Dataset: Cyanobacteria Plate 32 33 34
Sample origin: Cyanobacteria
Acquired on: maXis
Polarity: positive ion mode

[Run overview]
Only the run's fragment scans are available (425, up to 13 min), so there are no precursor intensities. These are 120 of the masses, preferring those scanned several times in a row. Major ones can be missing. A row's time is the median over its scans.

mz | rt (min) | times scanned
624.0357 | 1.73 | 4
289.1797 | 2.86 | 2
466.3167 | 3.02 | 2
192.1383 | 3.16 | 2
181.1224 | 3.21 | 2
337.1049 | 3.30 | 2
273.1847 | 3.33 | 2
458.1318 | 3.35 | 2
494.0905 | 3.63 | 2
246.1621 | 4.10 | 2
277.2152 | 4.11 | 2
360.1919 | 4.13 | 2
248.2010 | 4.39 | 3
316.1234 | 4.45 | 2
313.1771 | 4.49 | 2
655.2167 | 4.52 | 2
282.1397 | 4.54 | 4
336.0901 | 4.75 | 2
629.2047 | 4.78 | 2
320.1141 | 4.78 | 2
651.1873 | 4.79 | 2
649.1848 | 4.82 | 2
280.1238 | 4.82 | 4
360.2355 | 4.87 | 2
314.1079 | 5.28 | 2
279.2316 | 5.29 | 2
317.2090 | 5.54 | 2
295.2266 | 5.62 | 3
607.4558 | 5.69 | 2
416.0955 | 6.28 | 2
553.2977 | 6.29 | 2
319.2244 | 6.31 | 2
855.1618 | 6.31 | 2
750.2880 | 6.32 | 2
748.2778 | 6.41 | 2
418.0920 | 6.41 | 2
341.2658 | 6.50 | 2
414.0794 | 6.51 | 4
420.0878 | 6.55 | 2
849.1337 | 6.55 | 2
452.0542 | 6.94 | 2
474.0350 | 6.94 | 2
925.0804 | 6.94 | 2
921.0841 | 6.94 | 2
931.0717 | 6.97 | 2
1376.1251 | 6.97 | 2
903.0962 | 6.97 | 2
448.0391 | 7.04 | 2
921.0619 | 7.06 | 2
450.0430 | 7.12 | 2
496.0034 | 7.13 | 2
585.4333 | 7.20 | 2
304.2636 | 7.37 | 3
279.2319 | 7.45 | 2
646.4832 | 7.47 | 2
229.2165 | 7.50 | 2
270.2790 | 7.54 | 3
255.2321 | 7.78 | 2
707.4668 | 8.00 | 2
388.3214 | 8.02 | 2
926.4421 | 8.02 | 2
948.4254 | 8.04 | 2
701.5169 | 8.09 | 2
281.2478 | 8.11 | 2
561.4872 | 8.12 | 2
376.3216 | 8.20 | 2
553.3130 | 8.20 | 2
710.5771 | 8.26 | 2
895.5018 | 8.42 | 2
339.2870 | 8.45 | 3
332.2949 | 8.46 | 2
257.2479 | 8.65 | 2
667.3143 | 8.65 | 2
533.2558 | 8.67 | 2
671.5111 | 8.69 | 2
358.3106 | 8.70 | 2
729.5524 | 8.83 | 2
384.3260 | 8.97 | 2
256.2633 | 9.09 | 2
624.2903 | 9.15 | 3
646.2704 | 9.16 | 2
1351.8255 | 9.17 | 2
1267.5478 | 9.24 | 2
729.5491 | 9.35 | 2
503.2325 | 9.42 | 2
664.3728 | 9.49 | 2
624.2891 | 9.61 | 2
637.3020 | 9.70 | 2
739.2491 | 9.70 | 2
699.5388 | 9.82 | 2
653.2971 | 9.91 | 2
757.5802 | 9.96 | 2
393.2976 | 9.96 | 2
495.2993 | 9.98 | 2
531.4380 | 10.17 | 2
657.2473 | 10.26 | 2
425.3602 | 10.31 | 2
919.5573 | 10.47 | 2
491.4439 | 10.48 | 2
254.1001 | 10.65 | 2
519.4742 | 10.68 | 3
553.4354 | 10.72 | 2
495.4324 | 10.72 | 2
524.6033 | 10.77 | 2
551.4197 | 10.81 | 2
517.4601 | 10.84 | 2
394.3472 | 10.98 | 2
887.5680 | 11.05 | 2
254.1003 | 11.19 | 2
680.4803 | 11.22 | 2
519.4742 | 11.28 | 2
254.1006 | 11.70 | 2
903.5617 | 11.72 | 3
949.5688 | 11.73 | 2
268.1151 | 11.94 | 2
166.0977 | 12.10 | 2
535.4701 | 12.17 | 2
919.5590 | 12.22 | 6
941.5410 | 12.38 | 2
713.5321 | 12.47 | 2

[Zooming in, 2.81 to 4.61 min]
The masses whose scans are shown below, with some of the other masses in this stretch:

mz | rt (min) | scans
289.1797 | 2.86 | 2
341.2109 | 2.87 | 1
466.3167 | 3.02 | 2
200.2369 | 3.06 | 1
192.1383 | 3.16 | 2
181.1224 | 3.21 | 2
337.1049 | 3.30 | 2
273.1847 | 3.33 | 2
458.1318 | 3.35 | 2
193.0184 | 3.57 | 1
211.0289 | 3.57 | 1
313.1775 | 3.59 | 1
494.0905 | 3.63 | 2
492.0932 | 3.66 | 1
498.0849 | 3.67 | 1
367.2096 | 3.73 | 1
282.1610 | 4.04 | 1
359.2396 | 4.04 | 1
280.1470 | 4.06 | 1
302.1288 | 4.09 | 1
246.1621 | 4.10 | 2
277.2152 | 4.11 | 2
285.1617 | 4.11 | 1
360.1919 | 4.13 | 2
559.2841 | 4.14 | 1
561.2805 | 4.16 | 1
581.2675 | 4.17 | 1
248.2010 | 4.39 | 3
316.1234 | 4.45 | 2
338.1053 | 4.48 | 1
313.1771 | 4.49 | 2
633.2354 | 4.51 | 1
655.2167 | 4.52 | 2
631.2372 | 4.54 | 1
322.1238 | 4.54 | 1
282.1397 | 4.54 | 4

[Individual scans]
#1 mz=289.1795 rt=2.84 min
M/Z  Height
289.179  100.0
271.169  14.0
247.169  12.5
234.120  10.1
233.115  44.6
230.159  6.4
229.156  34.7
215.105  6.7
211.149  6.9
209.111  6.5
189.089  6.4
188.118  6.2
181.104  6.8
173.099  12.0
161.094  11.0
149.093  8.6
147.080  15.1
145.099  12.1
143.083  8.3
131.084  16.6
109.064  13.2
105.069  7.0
Composition C18H25O3+; not identified further. This scan alone may not settle the call.

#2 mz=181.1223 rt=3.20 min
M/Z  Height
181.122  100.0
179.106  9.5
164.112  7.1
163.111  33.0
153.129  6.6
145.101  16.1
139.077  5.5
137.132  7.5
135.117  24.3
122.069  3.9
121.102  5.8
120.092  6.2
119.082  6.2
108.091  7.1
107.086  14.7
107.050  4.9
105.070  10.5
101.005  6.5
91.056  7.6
Likely Dihydroactinidiolide, CC1(C)CCCC2(C)OC(=O)C=C12 (C11H16O2, [M+H]+).
Chance of each structure for C11H16O2 [M+H]+: Dihydroactinidiolide, CC1(C)CCCC2(C)OC(=O)C=C12 0.72; 3,6,6-trimethyl-4,5,7,7a-tetrahydro-1-benzofuran-2-one, CC1=C2CCC(C)(C)CC2OC1=O 0.06; 3,4-dimethyl-1-oxaspiro[4.5]dec-3-en-2-one, CC1=C(C)C2(CCCCC2)OC1=O 0.05; something else 0.17
Fragment ions: 105.070 C8H9+ (loss of C3H8O2); 107.050 C7H7O+ (loss of C4H10O); 107.086 C8H11+ (loss of C3H6O2); 120.092 C9H12+•; 121.102 C9H13+ (loss of C2H4O2); 135.117 C10H15+ (loss of CH2O2); 137.132 C10H17+ (loss of CO2); 145.101 C11H13+ (loss of 2 H2O); 163.111 C11H15O+ (loss of H2O); 181.122 C11H17O2+ (precursor)

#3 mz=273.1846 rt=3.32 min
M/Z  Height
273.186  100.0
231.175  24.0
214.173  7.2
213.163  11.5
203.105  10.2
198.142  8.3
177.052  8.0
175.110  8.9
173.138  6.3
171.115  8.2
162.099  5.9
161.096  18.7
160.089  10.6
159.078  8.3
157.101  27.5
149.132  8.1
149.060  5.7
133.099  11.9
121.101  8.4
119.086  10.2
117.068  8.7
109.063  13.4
Tentative composition C18H25O2+.
Fragment ions: 119.086 C9H11+; 121.101 C9H13+; 149.060 C9H9O2+; 149.132 C11H17+; 157.101 C12H13+; 160.089 C11H12O+•; 161.096 C11H13O+; 203.105 C13H15O2+ (loss of C5H10); 213.163 C16H21+ (loss of C2H4O2); 231.175 C16H23O+ (loss of C2H2O); 273.186 C18H25O2+ (precursor)

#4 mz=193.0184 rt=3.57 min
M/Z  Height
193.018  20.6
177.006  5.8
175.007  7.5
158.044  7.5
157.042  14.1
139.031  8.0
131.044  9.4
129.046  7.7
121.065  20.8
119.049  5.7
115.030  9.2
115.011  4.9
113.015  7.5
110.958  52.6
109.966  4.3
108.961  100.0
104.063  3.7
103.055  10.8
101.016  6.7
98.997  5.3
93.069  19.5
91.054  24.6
Composition C8H11Cl2O+; not identified further.
Fragment ions: 91.054 C7H7+; 101.016 C5H6Cl+ (loss of C3H5ClO); 108.961 C3H3Cl2+ (loss of C5H8O); 113.015 C6H6Cl+ (loss of C2H5ClO); 115.030 C6H8Cl+ (loss of C2H3ClO); 129.046 C7H10Cl+ (loss of CHClO); 139.031 C8H8Cl+; 157.042 C8H10ClO+ (loss of HCl); 175.007 C8H9Cl2+ (loss of H2O); 193.018 C8H11Cl2O+ (precursor)

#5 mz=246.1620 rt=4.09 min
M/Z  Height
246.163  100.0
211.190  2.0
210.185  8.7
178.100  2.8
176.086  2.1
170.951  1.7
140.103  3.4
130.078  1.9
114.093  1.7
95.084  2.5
Tentative composition C13H25ClNO+.

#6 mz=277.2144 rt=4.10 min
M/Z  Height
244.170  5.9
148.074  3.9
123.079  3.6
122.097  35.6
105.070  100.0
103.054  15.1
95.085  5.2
Ion C18H29O2+, likely [M+H]+ of C18H28O2; structure open. This scan alone may not settle the call.
Chance of each structure for C18H28O2 [M+H]+: Phenethyl decanoate, CCCCCCCCCC(=O)OCCc1ccccc1 0.33; something else 0.67
Fragment ions: 95.085 C7H11+; 103.054 C8H7+; 105.070 C8H9+

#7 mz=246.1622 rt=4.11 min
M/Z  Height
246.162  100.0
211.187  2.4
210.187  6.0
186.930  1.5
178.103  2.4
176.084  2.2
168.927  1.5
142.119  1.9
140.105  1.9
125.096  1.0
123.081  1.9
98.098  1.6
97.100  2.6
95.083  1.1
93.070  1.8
By mass alone: 123.081 C8H11O+, 97.100 C7H13+. No formula scored well. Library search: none.

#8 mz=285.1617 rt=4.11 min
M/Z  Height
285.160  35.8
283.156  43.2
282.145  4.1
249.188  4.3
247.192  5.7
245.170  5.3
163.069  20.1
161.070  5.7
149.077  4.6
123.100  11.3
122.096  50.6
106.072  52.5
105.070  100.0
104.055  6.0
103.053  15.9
By mass alone: 122.096 C8H12N+, 105.070 C8H9+. No formula scored well. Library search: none.

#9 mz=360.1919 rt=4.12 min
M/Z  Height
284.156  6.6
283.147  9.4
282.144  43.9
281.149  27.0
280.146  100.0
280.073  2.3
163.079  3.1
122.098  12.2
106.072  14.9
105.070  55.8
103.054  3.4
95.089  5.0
Tentative composition C22H27NNaO2+. This ion alone may not settle the call.
Fragment ions: 105.070 C8H9+; 280.146 C19H20O2+•

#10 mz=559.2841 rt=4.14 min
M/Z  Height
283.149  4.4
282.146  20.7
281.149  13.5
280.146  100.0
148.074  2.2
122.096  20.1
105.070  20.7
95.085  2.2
Possibly a dimer of the ion at 280.146. By mass alone: 122.096 C8H12N+, 105.070 C8H9+. No formula scored well. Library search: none.

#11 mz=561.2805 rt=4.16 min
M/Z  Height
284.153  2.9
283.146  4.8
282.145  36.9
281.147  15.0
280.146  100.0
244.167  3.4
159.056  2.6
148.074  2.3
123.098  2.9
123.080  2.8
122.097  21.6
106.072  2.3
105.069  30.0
By mass alone: 122.097 C8H12N+, 105.069 C8H9+. No formula scored well. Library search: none.

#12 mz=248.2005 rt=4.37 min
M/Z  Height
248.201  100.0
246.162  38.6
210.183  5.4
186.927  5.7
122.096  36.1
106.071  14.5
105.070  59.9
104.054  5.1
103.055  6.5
By mass alone: 122.096 C8H12N+, 105.070 C8H9+, 103.055 C8H7+. No formula scored well. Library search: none.

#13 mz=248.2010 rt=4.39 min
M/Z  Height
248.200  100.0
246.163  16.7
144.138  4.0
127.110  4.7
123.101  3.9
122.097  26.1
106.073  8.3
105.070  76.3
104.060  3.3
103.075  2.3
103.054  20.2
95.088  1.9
[M+H]+ of C16H25NO; best candidate, uncertain: N-(2-phenylethyl)octanamide, CCCCCCCC(=O)NCCc1ccccc1. Class: Fatty Acyls.
Chance of each structure for C16H25NO [M+H]+: N-(2-phenylethyl)octanamide, CCCCCCCC(=O)NCCc1ccccc1 0.55; something else 0.45
Fragment ions: 103.054 C8H7+; 105.070 C8H9+; 122.097 C8H12N+; 144.138 C8H18NO+; 248.200 C16H26NO+ (precursor)

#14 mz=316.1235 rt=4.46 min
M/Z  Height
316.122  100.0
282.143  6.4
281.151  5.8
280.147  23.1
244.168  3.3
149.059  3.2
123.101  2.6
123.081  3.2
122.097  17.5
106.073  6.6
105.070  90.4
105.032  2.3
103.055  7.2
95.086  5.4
Ion C16H24Cl2NO+, likely [M+H]+ of C16H23Cl2NO; structure open.
Chance of each structure for C16H23Cl2NO [M+H]+: O=C(CCCCCCC(Cl)Cl)NCCc1ccccc1 (in silico) 0.14; something else 0.86
Fragment ions: 95.086 C7H11+; 103.055 C8H7+; 105.070 C8H9+; 122.097 C8H12N+; 280.147 C16H23ClNO+ (loss of HCl); 316.122 C16H24Cl2NO+ (precursor)

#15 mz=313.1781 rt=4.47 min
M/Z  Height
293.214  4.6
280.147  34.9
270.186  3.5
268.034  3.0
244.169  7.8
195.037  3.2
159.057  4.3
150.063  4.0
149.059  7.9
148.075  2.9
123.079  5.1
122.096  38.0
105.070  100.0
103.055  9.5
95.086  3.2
Tentative composition C18H26NaO3+. This ion alone may not settle the call.
Fragment ions: 103.055 C8H7+; 105.070 C8H9+; 123.079 C6H12NaO+; 149.059 C9H9O2+

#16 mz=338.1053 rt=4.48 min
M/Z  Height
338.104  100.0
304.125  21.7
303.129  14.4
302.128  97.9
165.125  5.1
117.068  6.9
Elutes with scan 14, and the two masses fit one molecule, C16H23Cl2NO, as [M+H]+ there and [M+Na]+ here. So this ion is probably C16H23Cl2NNaO+.
Fragment ions: 165.125 C9H18NaO+; 302.128 C16H22ClNNaO+ (loss of HCl); 338.104 C16H23Cl2NNaO+ (precursor)

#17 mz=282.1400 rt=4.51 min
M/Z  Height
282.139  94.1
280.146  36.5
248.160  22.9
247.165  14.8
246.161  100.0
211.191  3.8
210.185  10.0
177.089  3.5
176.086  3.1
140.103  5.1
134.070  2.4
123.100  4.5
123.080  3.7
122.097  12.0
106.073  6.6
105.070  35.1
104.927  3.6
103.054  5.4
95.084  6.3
No formula scored well. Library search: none.

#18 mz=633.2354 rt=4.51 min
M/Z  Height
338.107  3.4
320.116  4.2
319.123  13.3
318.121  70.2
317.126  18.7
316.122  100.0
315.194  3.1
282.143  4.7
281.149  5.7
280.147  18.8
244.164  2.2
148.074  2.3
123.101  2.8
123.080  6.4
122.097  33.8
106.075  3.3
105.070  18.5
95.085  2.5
By mass alone: 122.097 C8H12N+, 105.070 C8H9+. No formula scored well. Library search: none.

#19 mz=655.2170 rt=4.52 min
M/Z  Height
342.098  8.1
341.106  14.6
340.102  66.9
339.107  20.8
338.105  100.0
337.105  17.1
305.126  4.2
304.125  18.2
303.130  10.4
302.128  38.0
Formula candidates: C23H40N2NaO18+, score 0.22; C25H39N2O18+, score 0.10. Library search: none.

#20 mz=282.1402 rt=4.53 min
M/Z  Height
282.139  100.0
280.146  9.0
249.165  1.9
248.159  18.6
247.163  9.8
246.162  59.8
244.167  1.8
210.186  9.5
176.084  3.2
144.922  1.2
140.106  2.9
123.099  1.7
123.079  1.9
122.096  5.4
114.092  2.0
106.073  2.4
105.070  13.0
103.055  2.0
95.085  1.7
Neutral losses: HCl to 246.162. No formula scored well. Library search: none.

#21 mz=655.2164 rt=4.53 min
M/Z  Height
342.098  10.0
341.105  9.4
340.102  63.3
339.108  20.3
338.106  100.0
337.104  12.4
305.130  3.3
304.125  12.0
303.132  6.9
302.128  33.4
Formula candidates: C23H40N2NaO18+, score 0.09. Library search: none.

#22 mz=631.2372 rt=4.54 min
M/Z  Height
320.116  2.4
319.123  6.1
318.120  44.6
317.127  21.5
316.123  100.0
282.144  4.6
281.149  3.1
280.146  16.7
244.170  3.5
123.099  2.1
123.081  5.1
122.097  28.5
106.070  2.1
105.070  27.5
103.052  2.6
Possibly a dimer of the ion at 316.123. By mass alone: 123.081 C8H11O+, 122.097 C8H12N+, 105.070 C8H9+. No formula scored well. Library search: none.

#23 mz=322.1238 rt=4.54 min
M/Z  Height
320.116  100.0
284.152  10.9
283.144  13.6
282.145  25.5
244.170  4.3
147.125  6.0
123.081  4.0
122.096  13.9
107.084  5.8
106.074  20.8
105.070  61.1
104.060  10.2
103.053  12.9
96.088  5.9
By mass alone: 147.125 C5H15N4O+, 122.096 C8H12N+, 105.070 C8H9+. No formula scored well. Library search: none.

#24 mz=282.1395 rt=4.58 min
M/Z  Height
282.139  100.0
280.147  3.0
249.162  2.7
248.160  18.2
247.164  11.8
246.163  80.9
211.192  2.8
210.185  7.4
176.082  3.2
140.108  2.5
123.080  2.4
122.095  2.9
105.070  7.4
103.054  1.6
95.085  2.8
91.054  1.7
Neutral losses: HCl to 246.163. No formula scored well. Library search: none.

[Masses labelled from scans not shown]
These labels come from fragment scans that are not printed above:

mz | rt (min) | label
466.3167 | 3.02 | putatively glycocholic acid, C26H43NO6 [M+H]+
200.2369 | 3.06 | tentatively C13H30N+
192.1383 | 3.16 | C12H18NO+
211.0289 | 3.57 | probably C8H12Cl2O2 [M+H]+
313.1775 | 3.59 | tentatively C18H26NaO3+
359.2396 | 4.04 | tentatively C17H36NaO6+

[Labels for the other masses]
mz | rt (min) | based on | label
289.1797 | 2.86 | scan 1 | probably C18H25O3+
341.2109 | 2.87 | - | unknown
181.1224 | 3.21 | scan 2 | likely Dihydroactinidiolide, C11H16O2 [M+H]+
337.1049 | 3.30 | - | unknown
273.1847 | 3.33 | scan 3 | tentatively C18H25O2+
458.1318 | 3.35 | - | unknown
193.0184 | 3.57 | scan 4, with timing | probably [M+H-H2O]+ of the molecule that gives 211.0289 (C8H12Cl2O2)
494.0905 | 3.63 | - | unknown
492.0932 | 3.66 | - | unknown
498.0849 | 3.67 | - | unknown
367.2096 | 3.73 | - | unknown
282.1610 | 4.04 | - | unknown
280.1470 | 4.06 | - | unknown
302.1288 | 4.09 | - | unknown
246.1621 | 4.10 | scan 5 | tentatively C13H25ClNO+
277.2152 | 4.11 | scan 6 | probably C18H28O2 [M+H]+
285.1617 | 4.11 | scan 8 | unknown
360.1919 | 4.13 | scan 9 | tentatively C22H27NNaO2+
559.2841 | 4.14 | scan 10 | unknown
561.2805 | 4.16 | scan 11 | unknown
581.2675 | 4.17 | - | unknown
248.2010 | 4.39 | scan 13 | tentatively N-(2-phenylethyl)octanamide, C16H25NO [M+H]+
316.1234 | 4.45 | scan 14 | probably C16H23Cl2NO [M+H]+
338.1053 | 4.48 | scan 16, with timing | probably [M+Na]+ of the molecule that gives 316.1234 (C16H23Cl2NO)
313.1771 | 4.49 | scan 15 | tentatively C18H26NaO3+
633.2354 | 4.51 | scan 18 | unknown
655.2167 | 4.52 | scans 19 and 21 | unknown
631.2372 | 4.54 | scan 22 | unknown
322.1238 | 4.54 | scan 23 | unknown
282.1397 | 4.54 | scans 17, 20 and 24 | unknown

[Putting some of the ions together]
- At 3.57 min, 2 masses probably come from one molecule, C8H12Cl2O2: 211.0289 [M+H]+ and 193.0184 [M+H-H2O]+.
- At 4.45 min, 2 masses probably come from one molecule, C16H23Cl2NO: 316.1234 [M+H]+ and 338.1053 [M+Na]+.